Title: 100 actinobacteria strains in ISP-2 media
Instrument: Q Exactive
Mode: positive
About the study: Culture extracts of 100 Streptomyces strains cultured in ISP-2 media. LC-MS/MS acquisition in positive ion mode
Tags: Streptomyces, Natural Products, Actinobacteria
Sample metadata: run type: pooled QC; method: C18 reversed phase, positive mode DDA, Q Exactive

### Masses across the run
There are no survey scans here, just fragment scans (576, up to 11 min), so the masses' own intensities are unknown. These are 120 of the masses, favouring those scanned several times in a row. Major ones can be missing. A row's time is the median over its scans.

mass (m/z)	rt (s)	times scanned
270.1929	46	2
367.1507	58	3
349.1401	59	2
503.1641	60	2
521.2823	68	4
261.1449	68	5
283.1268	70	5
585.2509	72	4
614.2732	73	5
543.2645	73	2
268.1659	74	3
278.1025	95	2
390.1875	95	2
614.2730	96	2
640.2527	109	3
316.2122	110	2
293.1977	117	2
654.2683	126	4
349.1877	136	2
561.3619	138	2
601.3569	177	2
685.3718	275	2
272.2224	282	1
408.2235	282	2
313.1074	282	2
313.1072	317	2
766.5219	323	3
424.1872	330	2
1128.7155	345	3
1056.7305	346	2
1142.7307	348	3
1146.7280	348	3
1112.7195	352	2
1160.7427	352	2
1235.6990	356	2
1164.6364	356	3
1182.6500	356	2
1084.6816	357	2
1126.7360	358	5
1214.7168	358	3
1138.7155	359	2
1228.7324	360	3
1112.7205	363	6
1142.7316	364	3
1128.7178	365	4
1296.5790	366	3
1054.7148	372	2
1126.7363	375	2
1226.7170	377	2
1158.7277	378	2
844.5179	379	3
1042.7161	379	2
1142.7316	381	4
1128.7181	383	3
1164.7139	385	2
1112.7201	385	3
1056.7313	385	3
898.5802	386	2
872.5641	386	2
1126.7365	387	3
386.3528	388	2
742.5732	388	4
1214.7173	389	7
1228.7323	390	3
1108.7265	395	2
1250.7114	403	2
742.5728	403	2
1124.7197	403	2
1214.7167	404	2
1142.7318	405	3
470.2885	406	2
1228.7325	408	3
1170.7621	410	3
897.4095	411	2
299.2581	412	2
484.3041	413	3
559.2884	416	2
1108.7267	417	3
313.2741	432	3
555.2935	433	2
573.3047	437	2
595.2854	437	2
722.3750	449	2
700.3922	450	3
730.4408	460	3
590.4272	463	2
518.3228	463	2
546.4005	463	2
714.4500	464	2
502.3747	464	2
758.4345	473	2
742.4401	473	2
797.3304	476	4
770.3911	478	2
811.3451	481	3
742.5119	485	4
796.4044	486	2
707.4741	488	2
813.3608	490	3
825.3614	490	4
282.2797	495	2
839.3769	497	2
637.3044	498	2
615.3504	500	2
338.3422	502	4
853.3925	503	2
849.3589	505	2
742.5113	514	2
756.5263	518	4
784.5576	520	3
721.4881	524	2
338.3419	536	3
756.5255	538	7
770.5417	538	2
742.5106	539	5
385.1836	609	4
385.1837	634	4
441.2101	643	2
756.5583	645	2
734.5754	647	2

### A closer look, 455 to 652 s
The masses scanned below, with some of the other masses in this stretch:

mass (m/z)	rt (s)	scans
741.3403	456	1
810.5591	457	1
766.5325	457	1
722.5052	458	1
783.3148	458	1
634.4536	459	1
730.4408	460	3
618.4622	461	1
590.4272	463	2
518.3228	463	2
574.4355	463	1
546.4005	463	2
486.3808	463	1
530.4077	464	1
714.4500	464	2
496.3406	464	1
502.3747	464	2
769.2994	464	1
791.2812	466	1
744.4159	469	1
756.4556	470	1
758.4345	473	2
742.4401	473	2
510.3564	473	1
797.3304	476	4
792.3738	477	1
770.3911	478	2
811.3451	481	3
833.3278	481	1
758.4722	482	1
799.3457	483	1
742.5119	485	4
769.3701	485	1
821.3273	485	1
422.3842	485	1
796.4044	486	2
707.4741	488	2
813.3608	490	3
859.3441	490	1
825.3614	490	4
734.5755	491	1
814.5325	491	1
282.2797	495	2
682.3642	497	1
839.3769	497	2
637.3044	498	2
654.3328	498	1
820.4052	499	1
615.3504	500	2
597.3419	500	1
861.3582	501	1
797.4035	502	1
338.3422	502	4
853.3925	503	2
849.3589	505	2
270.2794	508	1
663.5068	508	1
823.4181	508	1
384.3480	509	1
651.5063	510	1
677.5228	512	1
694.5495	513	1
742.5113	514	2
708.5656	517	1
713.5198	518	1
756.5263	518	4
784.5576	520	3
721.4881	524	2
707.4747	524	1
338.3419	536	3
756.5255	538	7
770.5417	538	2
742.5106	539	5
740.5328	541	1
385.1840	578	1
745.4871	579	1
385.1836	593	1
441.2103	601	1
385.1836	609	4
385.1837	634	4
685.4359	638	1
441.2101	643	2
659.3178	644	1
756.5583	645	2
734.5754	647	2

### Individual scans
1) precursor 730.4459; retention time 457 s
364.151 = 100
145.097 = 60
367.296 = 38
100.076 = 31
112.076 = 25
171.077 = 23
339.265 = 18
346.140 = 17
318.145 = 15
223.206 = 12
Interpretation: Small ions: 171.077 C7H11N2O3+, 145.097 C6H13N2O2+, 112.076 C6H10NO+, 100.076 C5H10NO+. No formula scored well. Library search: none.

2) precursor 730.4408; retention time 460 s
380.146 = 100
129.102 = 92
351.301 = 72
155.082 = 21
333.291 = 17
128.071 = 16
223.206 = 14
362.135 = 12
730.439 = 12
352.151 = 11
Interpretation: Ion C38H60N5O9+, likely [M+H]+ of C38H59N5O9; structure open.
Fragment ions:
- 128.071 = C6H10NO2+
- 129.102 = C6H13N2O+
- 155.082 = C7H11N2O2+
- 223.206 = C15H27O+
- 333.291 = C21H37N2O+
- 351.301 = C21H39N2O2+
- 352.151 = C16H22N3O6+
- 362.135 = C17H20N3O6+
- 380.146 = C17H22N3O7+
- 730.439 = precursor

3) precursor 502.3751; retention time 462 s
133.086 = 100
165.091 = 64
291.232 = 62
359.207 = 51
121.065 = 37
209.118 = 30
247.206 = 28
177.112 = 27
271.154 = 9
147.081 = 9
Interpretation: [M+NH4]+ of C27H48O7; a weak lead is CCCCCCCCCc1ccc(OCCOCCOCCOCCOCCOCCO)cc1 or something close to it.
Fragment ions:
- 121.065 = C8H9O+
- 147.081 = C10H11O+
- 165.091 = C10H13O2+
- 209.118 = C12H17O3+
- 247.206 = C17H27O+
- 271.154 = C14H23O5+
- 359.207 = C18H31O7+ (loss of C9H21N)
Candidates for C27H48O7 [M+NH4]+, with the chance of each:
- CCCCCCCCCc1ccc(OCCOCCOCCOCCOCCOCCO)cc1: 37%
- CCCCCCC(C)(C)c1ccc(OCCOCCOCCOCCOCCOCCO)cc1: 29%
- CCC(C)CCC(CC)c1ccc(OCCOCCOCCOCCOCCOCCO)cc1: 4%
- something else: 30%

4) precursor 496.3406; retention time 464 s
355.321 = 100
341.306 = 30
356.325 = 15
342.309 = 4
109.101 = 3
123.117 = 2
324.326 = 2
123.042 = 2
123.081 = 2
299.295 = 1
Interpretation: LPE 19:0, C24H50NO7P, [M+H]+; lysophosphatidylethanolamine by its class-specific fragments.
Fragment ions:
- 341.306 = C21H41O3+ (loss of C3H10NO4P)
- 355.321 = C22H43O3+ (loss of C2H8NO4P)

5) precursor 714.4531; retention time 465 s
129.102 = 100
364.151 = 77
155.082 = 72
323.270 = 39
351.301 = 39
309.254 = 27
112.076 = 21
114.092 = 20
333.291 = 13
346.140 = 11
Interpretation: Small ions: 155.082 C7H11N2O2+, 129.102 C6H13N2O+, 114.092 C6H12NO+, 112.076 C6H10NO+. No formula scored well. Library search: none.

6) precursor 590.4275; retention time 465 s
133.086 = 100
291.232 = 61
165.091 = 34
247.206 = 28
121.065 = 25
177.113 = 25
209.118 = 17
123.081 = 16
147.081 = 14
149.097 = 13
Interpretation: [M+NH4]+ of C31H56O9; a weak lead is CCCCCCCCCc1ccc(OCCOCCOCCOCCOCCOCCOCCOCCO)cc1 or something close to it.
Fragment ions:
- 121.065 = C8H9O+
- 123.081 = C8H11O+
- 147.081 = C10H11O+
- 149.097 = C10H13O+
- 165.091 = C10H13O2+
- 209.118 = C12H17O3+
- 247.206 = C17H27O+
- 291.232 = C19H31O2+
Candidates for C31H56O9 [M+NH4]+, with the chance of each:
- CCCCCCCCCc1ccc(OCCOCCOCCOCCOCCOCCOCCOCCO)cc1: 32%
- CCCCCCC(C)(C)c1ccc(OCCOCCOCCOCCOCCOCCOCCOCCO)cc1: 6%
- CCC(C)CCC(CC)c1ccc(OCCOCCOCCOCCOCCOCCOCCOCCO)cc1: 4%
- CCCCC(CCCC)c1ccc(OCCOCCOCCOCCOCCOCCOCCOCCO)cc1: 4%
- CCCCCC(C)(CC)c1ccc(OCCOCCOCCOCCOCCOCCOCCOCCO)cc1: 3%
- something else: 51%

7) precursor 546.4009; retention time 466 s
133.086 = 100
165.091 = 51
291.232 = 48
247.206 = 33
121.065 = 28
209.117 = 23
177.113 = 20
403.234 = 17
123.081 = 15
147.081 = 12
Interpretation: [M+NH4]+ of C29H52O8; a weak lead is CCCCCCCCCc1ccc(OCCOCCOCCOCCOCCOCCOCCO)cc1 or something close to it.
Fragment ions:
- 121.065 = C8H9O+
- 123.081 = C8H11O+
- 147.081 = C10H11O+
- 165.091 = C10H13O2+
- 209.117 = C12H17O3+
- 247.206 = C17H27O+
- 291.232 = C19H31O2+
- 403.234 = C20H35O8+ (loss of C9H21N)
Candidates for C29H52O8 [M+NH4]+, with the chance of each:
- CCCCCCCCCc1ccc(OCCOCCOCCOCCOCCOCCOCCO)cc1: 21%
- CCCCCCC(C)(C)c1ccc(OCCOCCOCCOCCOCCOCCOCCO)cc1: 17%
- something else: 62%

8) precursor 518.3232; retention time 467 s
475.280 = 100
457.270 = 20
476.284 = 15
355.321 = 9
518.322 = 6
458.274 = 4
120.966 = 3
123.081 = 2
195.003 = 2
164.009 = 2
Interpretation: Appears at about the same time as scan 4, and together they fit one molecule, C24H50NO7P, as [M+H]+ there and [M+Na]+ here. Tentatively the lipid LPE 19:0 (C24H50NO7P, [M+Na]+).
Fragment ions:
- 355.321 = C22H43O3+ (loss of C2H7NNaO4P)
- 457.270 = C22H43NaO6P+ (loss of C2H7NO)
- 475.280 = C22H45NaO7P+ (loss of C2H5N)
- 518.322 = precursor

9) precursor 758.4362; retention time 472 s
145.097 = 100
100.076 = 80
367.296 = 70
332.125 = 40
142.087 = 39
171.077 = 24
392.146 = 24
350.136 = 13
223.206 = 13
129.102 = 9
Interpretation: Ion formula C39H60N5O10+; adduct and structure open. Likely class: Carboxylic acids and derivatives.
Fragment ions:
- 100.076 = C5H10NO+
- 129.102 = C6H13N2O+
- 142.087 = C7H12NO2+
- 145.097 = C6H13N2O2+
- 171.077 = C7H11N2O3+
- 223.206 = C15H27O+
- 332.125 = C16H18N3O5+
- 350.136 = C16H20N3O6+
- 367.296 = C21H39N2O3+
- 392.146 = C18H22N3O7+

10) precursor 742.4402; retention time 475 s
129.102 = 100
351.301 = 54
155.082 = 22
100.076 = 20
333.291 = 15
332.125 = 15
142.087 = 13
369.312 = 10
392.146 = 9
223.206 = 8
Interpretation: [M+H]+ of C39H59N5O9; probably Nocardimicin C, CCCCCCCCCCCC(OC(=O)C(CCCCN(O)C(C)=O)NC(=O)c1coc(-c2ccccc2O)n1)C(C)C(=O)NC1CCCCNC1=O or a near isomer.
Fragment ions:
- 100.076 = C5H10NO+
- 129.102 = C6H13N2O+
- 142.087 = C7H12NO2+
- 155.082 = C7H11N2O2+
- 223.206 = C15H27O+
- 332.125 = C16H18N3O5+
- 333.291 = C21H37N2O+
- 351.301 = C21H39N2O2+
- 369.312 = C21H41N2O3+
- 392.146 = C18H22N3O7+

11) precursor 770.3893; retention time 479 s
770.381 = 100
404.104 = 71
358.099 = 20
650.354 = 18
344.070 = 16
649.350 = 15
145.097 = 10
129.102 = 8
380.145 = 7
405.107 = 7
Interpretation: Small ions: 145.097 C6H13N2O2+, 129.102 C6H13N2O+. No formula scored well. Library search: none.

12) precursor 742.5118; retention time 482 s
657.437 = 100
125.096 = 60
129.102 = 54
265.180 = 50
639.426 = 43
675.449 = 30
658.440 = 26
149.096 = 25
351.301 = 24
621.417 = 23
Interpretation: [M+NH4]+ of C40H68O11; best candidate, uncertain: Nigericin, COC1CC(CC2CCC(C)C(C(C)C(=O)O)O2)OC2(OC(C)(C3CCC(C)(C4OC(C5OC(O)(CO)C(C)CC5C)CC4C)O3)CC2C)C1C.
Fragment ions:
- 125.096 = C8H13O+
- 149.096 = C10H13O+
- 265.180 = C16H25O3+
- 639.426 = C39H59O7+
- 657.437 = C39H61O8+
- 675.449 = C39H63O9+
Candidates for C40H68O11 [M+NH4]+, with the chance of each:
- Nigericin, COC1CC(CC2CCC(C)C(C(C)C(=O)O)O2)OC2(OC(C)(C3CCC(C)(C4OC(C5OC(O)(CO)C(C)CC5C)CC4C)O3)CC2C)C1C: 51%
- Abierixin, COC1CC(CC(O)CCC(C)C=C(C)C(=O)O)OC2(OC(C)(C3CCC(C)(C4OC(C5OC(O)(CO)C(C)CC5C)CC4C)O3)CC2C)C1C: 14%
- something else: 35%

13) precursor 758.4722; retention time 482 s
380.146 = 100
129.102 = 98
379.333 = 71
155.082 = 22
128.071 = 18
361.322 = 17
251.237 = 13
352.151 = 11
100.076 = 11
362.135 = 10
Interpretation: Ion C40H64N5O9+, likely [M+H]+ of C40H63N5O9; structure open.
Fragment ions:
- 100.076 = C5H10NO+
- 128.071 = C6H10NO2+
- 129.102 = C6H13N2O+
- 155.082 = C7H11N2O2+
- 251.237 = C17H31O+
- 352.151 = C16H22N3O6+
- 361.322 = C23H41N2O+
- 362.135 = C17H20N3O6+
- 379.333 = C23H43N2O2+
- 380.146 = C17H22N3O7+

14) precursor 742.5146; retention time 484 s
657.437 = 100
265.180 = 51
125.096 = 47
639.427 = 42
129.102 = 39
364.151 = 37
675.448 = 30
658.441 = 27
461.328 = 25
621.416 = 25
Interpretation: [M+NH4]+ of C40H68O11; best candidate, uncertain: Nigericin, COC1CC(CC2CCC(C)C(C(C)C(=O)O)O2)OC2(OC(C)(C3CCC(C)(C4OC(C5OC(O)(CO)C(C)CC5C)CC4C)O3)CC2C)C1C.
Fragment ions:
- 125.096 = C8H13O+
- 265.180 = C16H25O3+
- 364.151 = C19H24O7+•
- 461.328 = C28H45O5+
- 639.427 = C39H59O7+
- 657.437 = C39H61O8+
- 675.448 = C39H63O9+
Candidates for C40H68O11 [M+NH4]+, with the chance of each:
- Nigericin, COC1CC(CC2CCC(C)C(C(C)C(=O)O)O2)OC2(OC(C)(C3CCC(C)(C4OC(C5OC(O)(CO)C(C)CC5C)CC4C)O3)CC2C)C1C: 52%
- Abierixin, COC1CC(CC(O)CCC(C)C=C(C)C(=O)O)OC2(OC(C)(C3CCC(C)(C4OC(C5OC(O)(CO)C(C)CC5C)CC4C)O3)CC2C)C1C: 14%
- something else: 34%

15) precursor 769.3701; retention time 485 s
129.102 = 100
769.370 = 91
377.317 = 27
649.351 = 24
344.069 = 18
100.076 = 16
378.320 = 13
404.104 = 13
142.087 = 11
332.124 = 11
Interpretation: Small ions: 142.087 C7H12NO2+, 129.102 C6H13N2O+, 100.076 C5H10NO+. No formula scored well. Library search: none.

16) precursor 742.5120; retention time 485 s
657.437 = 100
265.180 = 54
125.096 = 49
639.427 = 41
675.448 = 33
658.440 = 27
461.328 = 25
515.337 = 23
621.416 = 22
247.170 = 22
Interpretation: [M+NH4]+ of C40H68O11; best candidate, uncertain: Nigericin, COC1CC(CC2CCC(C)C(C(C)C(=O)O)O2)OC2(OC(C)(C3CCC(C)(C4OC(C5OC(O)(CO)C(C)CC5C)CC4C)O3)CC2C)C1C.
Fragment ions:
- 125.096 = C8H13O+
- 247.170 = C16H23O2+
- 265.180 = C16H25O3+
- 461.328 = C28H45O5+
- 639.427 = C39H59O7+
- 657.437 = C39H61O8+
- 675.448 = C39H63O9+
Candidates for C40H68O11 [M+NH4]+, with the chance of each:
- Nigericin, COC1CC(CC2CCC(C)C(C(C)C(=O)O)O2)OC2(OC(C)(C3CCC(C)(C4OC(C5OC(O)(CO)C(C)CC5C)CC4C)O3)CC2C)C1C: 53%
- Abierixin, COC1CC(CC(O)CCC(C)C=C(C)C(=O)O)OC2(OC(C)(C3CCC(C)(C4OC(C5OC(O)(CO)C(C)CC5C)CC4C)O3)CC2C)C1C: 14%
- something else: 33%

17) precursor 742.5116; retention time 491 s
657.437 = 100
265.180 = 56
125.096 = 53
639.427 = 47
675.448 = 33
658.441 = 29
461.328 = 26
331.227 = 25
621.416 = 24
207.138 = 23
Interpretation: [M+NH4]+ of C40H68O11; best candidate, uncertain: Nigericin, COC1CC(CC2CCC(C)C(C(C)C(=O)O)O2)OC2(OC(C)(C3CCC(C)(C4OC(C5OC(O)(CO)C(C)CC5C)CC4C)O3)CC2C)C1C.
Fragment ions:
- 125.096 = C8H13O+
- 207.138 = C13H19O2+
- 265.180 = C16H25O3+
- 331.227 = C21H31O3+
- 461.328 = C28H45O5+
- 639.427 = C39H59O7+
- 657.437 = C39H61O8+
- 675.448 = C39H63O9+
Candidates for C40H68O11 [M+NH4]+, with the chance of each:
- Nigericin, COC1CC(CC2CCC(C)C(C(C)C(=O)O)O2)OC2(OC(C)(C3CCC(C)(C4OC(C5OC(O)(CO)C(C)CC5C)CC4C)O3)CC2C)C1C: 53%
- Abierixin, COC1CC(CC(O)CCC(C)C=C(C)C(=O)O)OC2(OC(C)(C3CCC(C)(C4OC(C5OC(O)(CO)C(C)CC5C)CC4C)O3)CC2C)C1C: 14%
- something else: 33%

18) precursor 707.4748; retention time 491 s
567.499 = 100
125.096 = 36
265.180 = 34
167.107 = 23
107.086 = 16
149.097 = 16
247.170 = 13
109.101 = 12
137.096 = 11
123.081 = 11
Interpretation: Elutes with scan 12, and together they fit one molecule, C40H68O11, as [M+NH4]+ there and [M+H-H2O]+ here. So this ion is probably C40H67O10+.
Fragment ions:
- 107.086 = C8H11+
- 109.101 = C8H13+
- 123.081 = C8H11O+
- 125.096 = C8H13O+
- 137.096 = C9H13O+
- 149.097 = C10H13O+
- 167.107 = C10H15O2+
- 247.170 = C16H23O2+
- 265.180 = C16H25O3+
Candidates, with the chance of each:
- Nigericin, COC1CC(CC2CCC(C)C(C(C)C(=O)O)O2)OC2(OC(C)(C3CCC(C)(C4OC(C5OC(O)(CO)C(C)CC5C)CC4C)O3)CC2C)C1C as [M+H-H2O]+: 20%
- COC1CC(CC2CCC(C)C(C(C)C(=O)O)O2)OC2(OC(C)(C3CCC(C)(C4OC(C5OC(C=O)C(C)CC5C)CC4C)O3)CC2C)C1C as [M+H]+: 8%
- Abierixin, COC1CC(CC(O)CCC(C)C=C(C)C(=O)O)OC2(OC(C)(C3CCC(C)(C4OC(C5OC(O)(CO)C(C)CC5C)CC4C)O3)CC2C)C1C as [M+H-H2O]+: 6%
- something else: 66%

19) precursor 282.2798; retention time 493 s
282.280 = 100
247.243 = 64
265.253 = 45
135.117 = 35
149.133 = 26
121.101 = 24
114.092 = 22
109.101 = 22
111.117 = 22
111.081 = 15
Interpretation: Tentatively the lipid FA 18:1 amide (C18H35NO, [M+H]+).
Fragment ions:
- 109.101 = C8H13+ (loss of C10H23NO)
- 111.081 = C7H11O+ (loss of C11H25N)
- 111.117 = C8H15+ (loss of C10H21NO)
- 114.092 = C6H12NO+ (loss of C12H24)
- 121.101 = C9H13+
- 135.117 = C10H15+
- 149.133 = C11H17+
- 247.243 = C18H31+ (loss of H2O + NH3)
- 265.253 = C18H33O+ (loss of NH3)
- 282.280 = precursor

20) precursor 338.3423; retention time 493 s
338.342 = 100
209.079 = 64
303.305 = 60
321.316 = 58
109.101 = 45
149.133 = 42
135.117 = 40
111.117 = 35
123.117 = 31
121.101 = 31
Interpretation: Tentatively the lipid FA 22:1 amide (C22H43NO, [M+H]+).
Fragment ions:
- 109.101 = C8H13+
- 111.117 = C8H15+
- 121.101 = C9H13+
- 123.117 = C9H15+
- 135.117 = C10H15+
- 149.133 = C11H17+
- 303.305 = C22H39+ (loss of H2O + NH3)
- 321.316 = C22H41O+ (loss of NH3)
- 338.342 = precursor

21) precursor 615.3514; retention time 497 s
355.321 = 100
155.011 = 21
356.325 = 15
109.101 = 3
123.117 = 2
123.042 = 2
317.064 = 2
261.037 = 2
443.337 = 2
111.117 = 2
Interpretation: Tentatively the lipid LPI 19:0 (C28H55O12P, [M+H]+).
Fragment ions:
- 155.011 = C3H8O5P+
- 355.321 = C22H43O3+

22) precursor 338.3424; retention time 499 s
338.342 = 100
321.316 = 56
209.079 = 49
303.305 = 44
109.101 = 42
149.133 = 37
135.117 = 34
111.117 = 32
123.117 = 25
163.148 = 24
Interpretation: Tentatively the lipid FA 22:1 amide (C22H43NO, [M+H]+).
Fragment ions:
- 109.101 = C8H13+
- 111.117 = C8H15+
- 123.117 = C9H15+
- 135.117 = C10H15+
- 149.133 = C11H17+
- 163.148 = C12H19+
- 303.305 = C22H39+ (loss of H2O + NH3)
- 321.316 = C22H41O+ (loss of NH3)
- 338.342 = precursor

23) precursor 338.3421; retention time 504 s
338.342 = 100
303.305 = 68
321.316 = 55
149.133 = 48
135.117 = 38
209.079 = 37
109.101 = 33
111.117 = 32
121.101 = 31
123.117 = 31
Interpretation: C22H43NO, [M+H]+: FA 22:1 amide or an isomer (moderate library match). The chain is known only by its carbons and double bonds.
Fragment ions:
- 109.101 = C8H13+
- 111.117 = C8H15+
- 121.101 = C9H13+
- 123.117 = C9H15+
- 135.117 = C10H15+
- 149.133 = C11H17+
- 303.305 = C22H39+ (loss of H2O + NH3)
- 321.316 = C22H41O+ (loss of NH3)
- 338.342 = precursor

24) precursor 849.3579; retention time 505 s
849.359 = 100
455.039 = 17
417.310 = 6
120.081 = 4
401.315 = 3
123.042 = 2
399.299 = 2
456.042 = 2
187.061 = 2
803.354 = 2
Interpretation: Small ions: 120.081 C8H10N+. Possible markers: 120.081 (phenylalanine immonium). No formula scored well. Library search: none.

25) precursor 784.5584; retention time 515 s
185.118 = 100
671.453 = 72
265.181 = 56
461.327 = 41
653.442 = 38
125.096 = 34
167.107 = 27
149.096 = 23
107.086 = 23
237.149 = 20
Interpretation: Ion C43H78NO11+, likely [M+NH4]+ of C43H74O11; structure open.
Fragment ions:
- 107.086 = C8H11+
- 125.096 = C8H13O+
- 149.096 = C10H13O+
- 167.107 = C10H15O2+
- 185.118 = C10H17O3+
- 237.149 = C14H21O3+
- 265.181 = C16H25O3+
- 461.327 = C28H45O5+
- 653.442 = C40H61O7+
- 671.453 = C40H63O8+

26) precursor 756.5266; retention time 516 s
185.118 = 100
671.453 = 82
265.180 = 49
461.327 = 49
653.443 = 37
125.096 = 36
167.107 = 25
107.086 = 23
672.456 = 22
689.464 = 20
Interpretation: Ion C41H74NO11+, likely [M+NH4]+ of C41H70O11; structure open.
Fragment ions:
- 107.086 = C8H11+
- 125.096 = C8H13O+
- 167.107 = C10H15O2+
- 185.118 = C10H17O3+
- 265.180 = C16H25O3+
- 461.327 = C28H45O5+
- 653.443 = C40H61O7+
- 671.453 = C40H63O8+
- 689.464 = C40H65O9+
Candidates for C41H70O11 [M+NH4]+, with the chance of each:
- COC(=O)C(C)C1OC(CC2CC(OC)C(C)C3(O2)OC(C)(C2CCC(C)(C4OC(C5OC(O)(CO)C(C)CC5C)CC4C)O2)CC3C)CCC1C (in silico): 6%
- COC1CC(CC2CCC(C)C(C(C)C(=O)O)O2)OC2(OC(C)(C3CCC(C)(C4OC(C5OC(CO)(OC)C(C)CC5C)CC4C)O3)CC2C)C1C: 5%
- COCC1(O)OC(C2CC(C)C(C3(C)CCC(C4(C)CC(C)C5(OC(CC6CCC(C)C(C(C)C(=O)O)O6)CC(OC)C5C)O4)O3)O2)C(C)CC1C: 4%
- something else: 85%

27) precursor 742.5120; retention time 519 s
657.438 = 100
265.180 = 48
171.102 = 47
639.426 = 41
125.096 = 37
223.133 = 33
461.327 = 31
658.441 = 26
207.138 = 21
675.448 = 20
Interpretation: [M+NH4]+ of C40H68O11; best candidate, uncertain: Nigericin, COC1CC(CC2CCC(C)C(C(C)C(=O)O)O2)OC2(OC(C)(C3CCC(C)(C4OC(C5OC(O)(CO)C(C)CC5C)CC4C)O3)CC2C)C1C.
Fragment ions:
- 125.096 = C8H13O+
- 171.102 = C9H15O3+
- 207.138 = C13H19O2+
- 223.133 = C13H19O3+
- 265.180 = C16H25O3+
- 461.327 = C28H45O5+
- 639.426 = C39H59O7+
- 657.438 = C39H61O8+
- 675.448 = C39H63O9+
Candidates for C40H68O11 [M+NH4]+, with the chance of each:
- Nigericin, COC1CC(CC2CCC(C)C(C(C)C(=O)O)O2)OC2(OC(C)(C3CCC(C)(C4OC(C5OC(O)(CO)C(C)CC5C)CC4C)O3)CC2C)C1C: 53%
- Abierixin, COC1CC(CC(O)CCC(C)C=C(C)C(=O)O)OC2(OC(C)(C3CCC(C)(C4OC(C5OC(O)(CO)C(C)CC5C)CC4C)O3)CC2C)C1C: 14%
- something else: 33%

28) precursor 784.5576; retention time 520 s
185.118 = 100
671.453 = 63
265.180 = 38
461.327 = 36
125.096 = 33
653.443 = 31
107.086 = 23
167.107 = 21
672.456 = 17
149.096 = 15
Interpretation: Ion C43H78NO11+, likely [M+NH4]+ of C43H74O11; structure open.
Fragment ions:
- 107.086 = C8H11+
- 125.096 = C8H13O+
- 149.096 = C10H13O+
- 167.107 = C10H15O2+
- 185.118 = C10H17O3+
- 265.180 = C16H25O3+
- 461.327 = C28H45O5+
- 653.443 = C40H61O7+
- 671.453 = C40H63O8+

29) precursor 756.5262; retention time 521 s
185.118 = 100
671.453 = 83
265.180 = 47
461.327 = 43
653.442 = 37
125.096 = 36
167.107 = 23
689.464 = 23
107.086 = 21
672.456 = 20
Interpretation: Ion C41H74NO11+, likely [M+NH4]+ of C41H70O11; structure open.
Fragment ions:
- 107.086 = C8H11+
- 125.096 = C8H13O+
- 167.107 = C10H15O2+
- 185.118 = C10H17O3+
- 265.180 = C16H25O3+
- 461.327 = C28H45O5+
- 653.442 = C40H61O7+
- 671.453 = C40H63O8+
- 689.464 = C40H65O9+
Candidates for C41H70O11 [M+NH4]+, with the chance of each:
- COC(=O)C(C)C1OC(CC2CC(OC)C(C)C3(O2)OC(C)(C2CCC(C)(C4OC(C5OC(O)(CO)C(C)CC5C)CC4C)O2)CC3C)CCC1C (in silico): 6%
- COC1CC(CC2CCC(C)C(C(C)C(=O)O)O2)OC2(OC(C)(C3CCC(C)(C4OC(C5OC(CO)(OC)C(C)CC5C)CC4C)O3)CC2C)C1C: 5%
- COCC1(O)OC(C2CC(C)C(C3(C)CCC(C4(C)CC(C)C5(OC(CC6CCC(C)C(C(C)C(=O)O)O6)CC(OC)C5C)O4)O3)O2)C(C)CC1C: 4%
- something else: 85%

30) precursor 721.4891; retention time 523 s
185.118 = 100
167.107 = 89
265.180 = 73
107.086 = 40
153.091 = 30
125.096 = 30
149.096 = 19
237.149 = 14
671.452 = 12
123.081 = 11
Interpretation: Ion C41H69O10+, likely [M+H]+ of C41H68O10; structure open.
Fragment ions:
- 107.086 = C8H11+
- 123.081 = C8H11O+
- 125.096 = C8H13O+
- 149.096 = C10H13O+
- 153.091 = C9H13O2+
- 167.107 = C10H15O2+
- 185.118 = C10H17O3+
- 237.149 = C14H21O3+
- 265.180 = C16H25O3+
- 671.452 = C40H63O8+
Candidates for C41H68O10 [M+H]+, with the chance of each:
- COC(=O)C(C)C1OC(CC2CC(OC)C(C)C3(O2)OC(C)(C2CCC(C)(C4OC(C5OC(C=O)C(C)CC5C)CC4C)O2)CC3C)CCC1C (in silico): 10%
- something else: 90%

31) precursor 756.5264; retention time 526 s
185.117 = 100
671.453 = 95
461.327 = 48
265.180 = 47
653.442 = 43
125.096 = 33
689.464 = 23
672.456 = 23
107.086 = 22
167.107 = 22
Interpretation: Ion C41H74NO11+, likely [M+NH4]+ of C41H70O11; structure open.
Fragment ions:
- 107.086 = C8H11+
- 125.096 = C8H13O+
- 167.107 = C10H15O2+
- 185.117 = C10H17O3+
- 265.180 = C16H25O3+
- 461.327 = C28H45O5+
- 653.442 = C40H61O7+
- 671.453 = C40H63O8+
- 689.464 = C40H65O9+
Candidates for C41H70O11 [M+NH4]+, with the chance of each:
- COC(=O)C(C)C1OC(CC2CC(OC)C(C)C3(O2)OC(C)(C2CCC(C)(C4OC(C5OC(O)(CO)C(C)CC5C)CC4C)O2)CC3C)CCC1C (in silico): 6%
- COC1CC(CC2CCC(C)C(C(C)C(=O)O)O2)OC2(OC(C)(C3CCC(C)(C4OC(C5OC(CO)(OC)C(C)CC5C)CC4C)O3)CC2C)C1C: 5%
- COCC1(O)OC(C2CC(C)C(C3(C)CCC(C4(C)CC(C)C5(OC(CC6CCC(C)C(C(C)C(=O)O)O6)CC(OC)C5C)O4)O3)O2)C(C)CC1C: 4%
- something else: 85%

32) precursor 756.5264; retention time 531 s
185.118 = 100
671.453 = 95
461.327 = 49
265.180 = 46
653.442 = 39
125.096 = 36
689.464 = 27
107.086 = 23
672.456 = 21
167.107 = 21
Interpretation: Ion C41H74NO11+, likely [M+NH4]+ of C41H70O11; structure open.
Fragment ions:
- 107.086 = C8H11+
- 125.096 = C8H13O+
- 167.107 = C10H15O2+
- 185.118 = C10H17O3+
- 265.180 = C16H25O3+
- 461.327 = C28H45O5+
- 653.442 = C40H61O7+
- 671.453 = C40H63O8+
- 689.464 = C40H65O9+
Candidates for C41H70O11 [M+NH4]+, with the chance of each:
- COC(=O)C(C)C1OC(CC2CC(OC)C(C)C3(O2)OC(C)(C2CCC(C)(C4OC(C5OC(O)(CO)C(C)CC5C)CC4C)O2)CC3C)CCC1C (in silico): 6%
- COC1CC(CC2CCC(C)C(C(C)C(=O)O)O2)OC2(OC(C)(C3CCC(C)(C4OC(C5OC(CO)(OC)C(C)CC5C)CC4C)O3)CC2C)C1C: 5%
- COCC1(O)OC(C2CC(C)C(C3(C)CCC(C4(C)CC(C)C5(OC(CC6CCC(C)C(C(C)C(=O)O)O6)CC(OC)C5C)O4)O3)O2)C(C)CC1C: 4%
- something else: 85%

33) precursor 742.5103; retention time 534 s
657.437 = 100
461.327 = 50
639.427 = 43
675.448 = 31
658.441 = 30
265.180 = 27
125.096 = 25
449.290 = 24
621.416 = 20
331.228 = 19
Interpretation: [M+NH4]+ of C40H68O11; best candidate, uncertain: Nigericin, COC1CC(CC2CCC(C)C(C(C)C(=O)O)O2)OC2(OC(C)(C3CCC(C)(C4OC(C5OC(O)(CO)C(C)CC5C)CC4C)O3)CC2C)C1C.
Fragment ions:
- 125.096 = C8H13O+
- 265.180 = C16H25O3+
- 331.228 = C21H31O3+
- 449.290 = C26H41O6+
- 461.327 = C28H45O5+
- 639.427 = C39H59O7+
- 657.437 = C39H61O8+
- 675.448 = C39H63O9+
Candidates for C40H68O11 [M+NH4]+, with the chance of each:
- Nigericin, COC1CC(CC2CCC(C)C(C(C)C(=O)O)O2)OC2(OC(C)(C3CCC(C)(C4OC(C5OC(O)(CO)C(C)CC5C)CC4C)O3)CC2C)C1C: 54%
- Abierixin, COC1CC(CC(O)CCC(C)C=C(C)C(=O)O)OC2(OC(C)(C3CCC(C)(C4OC(C5OC(O)(CO)C(C)CC5C)CC4C)O3)CC2C)C1C: 14%
- something else: 32%

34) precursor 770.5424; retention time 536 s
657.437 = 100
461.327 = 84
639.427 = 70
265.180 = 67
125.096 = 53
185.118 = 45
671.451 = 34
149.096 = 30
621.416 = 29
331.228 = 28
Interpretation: Ion C42H76NO11+, likely [M+NH4]+ of C42H72O11; structure open.
Fragment ions:
- 125.096 = C8H13O+
- 149.096 = C10H13O+
- 185.118 = C10H17O3+
- 265.180 = C16H25O3+
- 331.228 = C21H31O3+
- 461.327 = C28H45O5+
- 639.427 = C39H59O7+
- 657.437 = C39H61O8+
- 671.451 = C40H63O8+

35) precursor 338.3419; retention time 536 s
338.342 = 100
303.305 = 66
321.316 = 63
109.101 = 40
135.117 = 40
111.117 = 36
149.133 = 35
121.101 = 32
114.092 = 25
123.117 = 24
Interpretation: FA 22:1 amide, C22H43NO, [M+H]+ (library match). Double-bond position and branching are not determined.
Fragment ions:
- 109.101 = C8H13+
- 111.117 = C8H15+
- 114.092 = C6H12NO+
- 121.101 = C9H13+
- 123.117 = C9H15+
- 135.117 = C10H15+
- 149.133 = C11H17+
- 303.305 = C22H39+ (loss of H2O + NH3)
- 321.316 = C22H41O+ (loss of NH3)
- 338.342 = precursor

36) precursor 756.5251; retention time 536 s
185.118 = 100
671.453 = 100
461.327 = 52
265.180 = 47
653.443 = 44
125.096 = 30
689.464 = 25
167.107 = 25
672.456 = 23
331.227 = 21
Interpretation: Ion C41H74NO11+, likely [M+NH4]+ of C41H70O11; structure open.
Fragment ions:
- 125.096 = C8H13O+
- 167.107 = C10H15O2+
- 185.118 = C10H17O3+
- 265.180 = C16H25O3+
- 331.227 = C21H31O3+
- 461.327 = C28H45O5+
- 653.443 = C40H61O7+
- 671.453 = C40H63O8+
- 689.464 = C40H65O9+
Candidates for C41H70O11 [M+NH4]+, with the chance of each:
- COC(=O)C(C)C1OC(CC2CC(OC)C(C)C3(O2)OC(C)(C2CCC(C)(C4OC(C5OC(O)(CO)C(C)CC5C)CC4C)O2)CC3C)CCC1C (in silico): 6%
- COC1CC(CC2CCC(C)C(C(C)C(=O)O)O2)OC2(OC(C)(C3CCC(C)(C4OC(C5OC(CO)(OC)C(C)CC5C)CC4C)O3)CC2C)C1C: 5%
- COCC1(O)OC(C2CC(C)C(C3(C)CCC(C4(C)CC(C)C5(OC(CC6CCC(C)C(C(C)C(=O)O)O6)CC(OC)C5C)O4)O3)O2)C(C)CC1C: 4%
- something else: 85%

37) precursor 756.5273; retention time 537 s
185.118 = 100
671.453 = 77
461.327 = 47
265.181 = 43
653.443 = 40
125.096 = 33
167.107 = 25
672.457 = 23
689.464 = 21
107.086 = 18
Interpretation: Ion C41H74NO11+, likely [M+NH4]+ of C41H70O11; structure open.
Fragment ions:
- 107.086 = C8H11+
- 125.096 = C8H13O+
- 167.107 = C10H15O2+
- 185.118 = C10H17O3+
- 265.181 = C16H25O3+
- 461.327 = C28H45O5+
- 653.443 = C40H61O7+
- 671.453 = C40H63O8+
- 689.464 = C40H65O9+
Candidates for C41H70O11 [M+NH4]+, with the chance of each:
- COC(=O)C(C)C1OC(CC2CC(OC)C(C)C3(O2)OC(C)(C2CCC(C)(C4OC(C5OC(O)(CO)C(C)CC5C)CC4C)O2)CC3C)CCC1C (in silico): 6%
- COC1CC(CC2CCC(C)C(C(C)C(=O)O)O2)OC2(OC(C)(C3CCC(C)(C4OC(C5OC(CO)(OC)C(C)CC5C)CC4C)O3)CC2C)C1C: 5%
- COCC1(O)OC(C2CC(C)C(C3(C)CCC(C4(C)CC(C)C5(OC(CC6CCC(C)C(C(C)C(=O)O)O6)CC(OC)C5C)O4)O3)O2)C(C)CC1C: 4%
- something else: 85%

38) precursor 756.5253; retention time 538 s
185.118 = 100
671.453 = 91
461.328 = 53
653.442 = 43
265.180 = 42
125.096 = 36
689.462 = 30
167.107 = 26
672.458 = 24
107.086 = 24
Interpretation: Ion C41H74NO11+, likely [M+NH4]+ of C41H70O11; structure open.
Fragment ions:
- 107.086 = C8H11+
- 125.096 = C8H13O+
- 167.107 = C10H15O2+
- 185.118 = C10H17O3+
- 265.180 = C16H25O3+
- 461.328 = C28H45O5+
- 653.442 = C40H61O7+
- 671.453 = C40H63O8+
- 689.462 = C40H65O9+
Candidates for C41H70O11 [M+NH4]+, with the chance of each:
- COC(=O)C(C)C1OC(CC2CC(OC)C(C)C3(O2)OC(C)(C2CCC(C)(C4OC(C5OC(O)(CO)C(C)CC5C)CC4C)O2)CC3C)CCC1C (in silico): 6%
- COC1CC(CC2CCC(C)C(C(C)C(=O)O)O2)OC2(OC(C)(C3CCC(C)(C4OC(C5OC(CO)(OC)C(C)CC5C)CC4C)O3)CC2C)C1C: 5%
- COCC1(O)OC(C2CC(C)C(C3(C)CCC(C4(C)CC(C)C5(OC(CC6CCC(C)C(C(C)C(=O)O)O6)CC(OC)C5C)O4)O3)O2)C(C)CC1C: 4%
- something else: 85%

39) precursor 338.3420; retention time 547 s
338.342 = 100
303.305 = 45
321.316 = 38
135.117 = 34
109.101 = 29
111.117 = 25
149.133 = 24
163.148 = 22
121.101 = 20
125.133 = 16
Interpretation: C22H43NO, [M+H]+: FA 22:1 amide or an isomer (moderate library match). The chain is known only by its carbons and double bonds.
Fragment ions:
- 109.101 = C8H13+
- 111.117 = C8H15+
- 121.101 = C9H13+
- 125.133 = C9H17+
- 135.117 = C10H15+
- 149.133 = C11H17+
- 163.148 = C12H19+
- 303.305 = C22H39+ (loss of H2O + NH3)
- 321.316 = C22H41O+ (loss of NH3)
- 338.342 = precursor

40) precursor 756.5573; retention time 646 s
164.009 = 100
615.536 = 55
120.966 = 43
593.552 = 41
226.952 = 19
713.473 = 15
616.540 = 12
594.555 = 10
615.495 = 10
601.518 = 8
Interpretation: Lipid: PE 37:3 (C42H78NO8P, [M+H]+).
Fragment ions:
- 593.552 = C38H73O4+ (loss of C4H6NO4P)
- 601.518 = C39H69O4+ (loss of C3H10NO4P)
- 615.536 = C40H71O4+ (loss of C2H8NO4P)

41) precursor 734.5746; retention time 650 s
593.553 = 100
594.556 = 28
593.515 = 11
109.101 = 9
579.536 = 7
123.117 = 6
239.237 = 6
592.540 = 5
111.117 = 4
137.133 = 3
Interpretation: Fragments are those of a phosphatidylethanolamine. Mass fits PE 35:0, C40H80NO8P, as [M+H]+.
Fragment ions:
- 109.101 = C8H13+
- 111.117 = C8H15+
- 123.117 = C9H15+
- 239.237 = C16H31O+
- 579.536 = C37H71O4+ (loss of C3H10NO4P)
- 593.515 = C37H69O5+
- 593.553 = C38H73O4+ (loss of C2H8NO4P)

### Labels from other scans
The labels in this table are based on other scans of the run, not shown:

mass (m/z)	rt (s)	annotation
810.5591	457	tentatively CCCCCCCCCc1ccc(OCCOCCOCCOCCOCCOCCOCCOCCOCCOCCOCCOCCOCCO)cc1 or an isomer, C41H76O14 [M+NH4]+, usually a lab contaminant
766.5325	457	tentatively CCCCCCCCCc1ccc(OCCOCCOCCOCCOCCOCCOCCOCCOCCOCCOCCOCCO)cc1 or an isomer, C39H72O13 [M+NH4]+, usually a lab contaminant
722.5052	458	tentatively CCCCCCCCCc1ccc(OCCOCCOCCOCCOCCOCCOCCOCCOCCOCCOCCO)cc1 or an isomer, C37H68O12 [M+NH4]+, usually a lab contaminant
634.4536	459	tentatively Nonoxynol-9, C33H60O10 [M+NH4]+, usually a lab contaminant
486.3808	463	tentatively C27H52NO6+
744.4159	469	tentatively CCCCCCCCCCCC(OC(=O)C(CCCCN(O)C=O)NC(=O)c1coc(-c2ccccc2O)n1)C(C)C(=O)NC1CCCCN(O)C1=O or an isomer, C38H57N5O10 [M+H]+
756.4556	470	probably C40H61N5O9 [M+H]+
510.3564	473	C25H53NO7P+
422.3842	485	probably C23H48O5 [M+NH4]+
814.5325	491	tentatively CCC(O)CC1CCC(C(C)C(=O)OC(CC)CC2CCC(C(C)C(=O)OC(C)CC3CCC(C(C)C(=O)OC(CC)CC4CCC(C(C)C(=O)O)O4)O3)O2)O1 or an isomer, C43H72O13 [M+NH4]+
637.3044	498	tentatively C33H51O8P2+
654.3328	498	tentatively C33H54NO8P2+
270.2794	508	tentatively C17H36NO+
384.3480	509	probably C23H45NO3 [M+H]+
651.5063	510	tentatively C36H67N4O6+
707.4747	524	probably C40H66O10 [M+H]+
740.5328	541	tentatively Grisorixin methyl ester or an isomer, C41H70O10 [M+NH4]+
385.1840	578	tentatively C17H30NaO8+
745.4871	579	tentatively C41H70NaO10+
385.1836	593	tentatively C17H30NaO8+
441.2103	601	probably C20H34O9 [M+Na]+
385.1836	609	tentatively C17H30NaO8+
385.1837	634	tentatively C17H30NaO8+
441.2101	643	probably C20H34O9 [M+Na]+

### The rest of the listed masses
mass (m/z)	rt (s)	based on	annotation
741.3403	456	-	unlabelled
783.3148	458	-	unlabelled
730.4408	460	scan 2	probably C38H59N5O9 [M+H]+
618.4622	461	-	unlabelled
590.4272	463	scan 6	tentatively CCCCCCCCCc1ccc(OCCOCCOCCOCCOCCOCCOCCOCCO)cc1 or an isomer, C31H56O9 [M+NH4]+, usually a lab contaminant
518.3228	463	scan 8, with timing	probably [M+Na]+ of the molecule that gives 496.3406 (LPE 19:0)
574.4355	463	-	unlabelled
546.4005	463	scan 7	tentatively CCCCCCCCCc1ccc(OCCOCCOCCOCCOCCOCCOCCO)cc1 or an isomer, C29H52O8 [M+NH4]+, usually a lab contaminant
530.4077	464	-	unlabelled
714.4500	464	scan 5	unlabelled
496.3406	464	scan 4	LPE 19:0, C24H50NO7P [M+H]+
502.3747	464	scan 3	tentatively CCCCCCCCCc1ccc(OCCOCCOCCOCCOCCOCCO)cc1 or an isomer, C27H48O7 [M+NH4]+, usually a lab contaminant
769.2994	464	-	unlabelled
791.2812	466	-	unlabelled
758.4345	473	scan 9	C39H60N5O10+
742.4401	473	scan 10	likely Nocardimicin C or an isomer, C39H59N5O9 [M+H]+
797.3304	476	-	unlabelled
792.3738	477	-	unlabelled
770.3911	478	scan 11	unlabelled
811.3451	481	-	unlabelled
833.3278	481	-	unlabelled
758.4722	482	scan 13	probably C40H63N5O9 [M+H]+
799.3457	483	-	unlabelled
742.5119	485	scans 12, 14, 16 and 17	tentatively Nigericin, C40H68O11 [M+NH4]+
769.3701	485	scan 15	unlabelled
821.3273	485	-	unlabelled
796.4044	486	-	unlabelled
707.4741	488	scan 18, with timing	probably [M+H-H2O]+ of the molecule that gives 742.5119 (tentatively Nigericin)
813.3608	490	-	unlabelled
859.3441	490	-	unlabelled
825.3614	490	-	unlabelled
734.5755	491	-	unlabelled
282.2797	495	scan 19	tentatively FA 18:1 amide, C18H35NO [M+H]+, usually a lab contaminant
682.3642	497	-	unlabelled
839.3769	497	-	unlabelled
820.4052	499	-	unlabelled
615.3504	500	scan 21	tentatively LPI 19:0, C28H55O12P [M+H]+
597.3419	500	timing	probably [M+H-H2O]+ of the molecule that gives 615.3504 (tentatively LPI 19:0)
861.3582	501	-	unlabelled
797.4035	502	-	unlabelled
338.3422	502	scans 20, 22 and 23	tentatively FA 22:1 amide, C22H43NO [M+H]+, usually a lab contaminant
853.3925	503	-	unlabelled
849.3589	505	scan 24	unlabelled
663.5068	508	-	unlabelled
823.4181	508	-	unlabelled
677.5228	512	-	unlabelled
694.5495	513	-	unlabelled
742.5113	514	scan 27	tentatively Nigericin, C40H68O11 [M+NH4]+
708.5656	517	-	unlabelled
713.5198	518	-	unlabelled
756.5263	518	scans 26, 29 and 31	probably C41H70O11 [M+NH4]+
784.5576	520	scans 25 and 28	probably C43H74O11 [M+NH4]+
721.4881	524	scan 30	probably C41H68O10 [M+H]+
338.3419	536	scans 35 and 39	putatively FA 22:1 amide, C22H43NO [M+H]+, usually a lab contaminant
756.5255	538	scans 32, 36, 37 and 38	probably C41H70O11 [M+NH4]+
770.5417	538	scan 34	probably C42H72O11 [M+NH4]+
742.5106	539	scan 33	tentatively Nigericin, C40H68O11 [M+NH4]+
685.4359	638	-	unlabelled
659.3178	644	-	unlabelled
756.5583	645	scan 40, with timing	PE 37:3, C42H78NO8P [M+H]+, though it may just be [M+Na]+ of the molecule that gives 734.5754 (PE 35:0)
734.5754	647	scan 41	PE 35:0, C40H80NO8P [M+H]+

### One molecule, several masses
- At 464 s, 2 masses probably come from one molecule, LPE 19:0 (C24H50NO7P): 496.3406 [M+H]+ and 518.3228 [M+Na]+.
- At 485 s, 2 masses probably come from one molecule, tentatively Nigericin (C40H68O11): 742.5119 [M+NH4]+ and 707.4741 [M+H-H2O]+.
- At 500 s, 2 masses probably come from one molecule, tentatively LPI 19:0 (C28H55O12P): 615.3504 [M+H]+ and 597.3419 [M+H-H2O]+.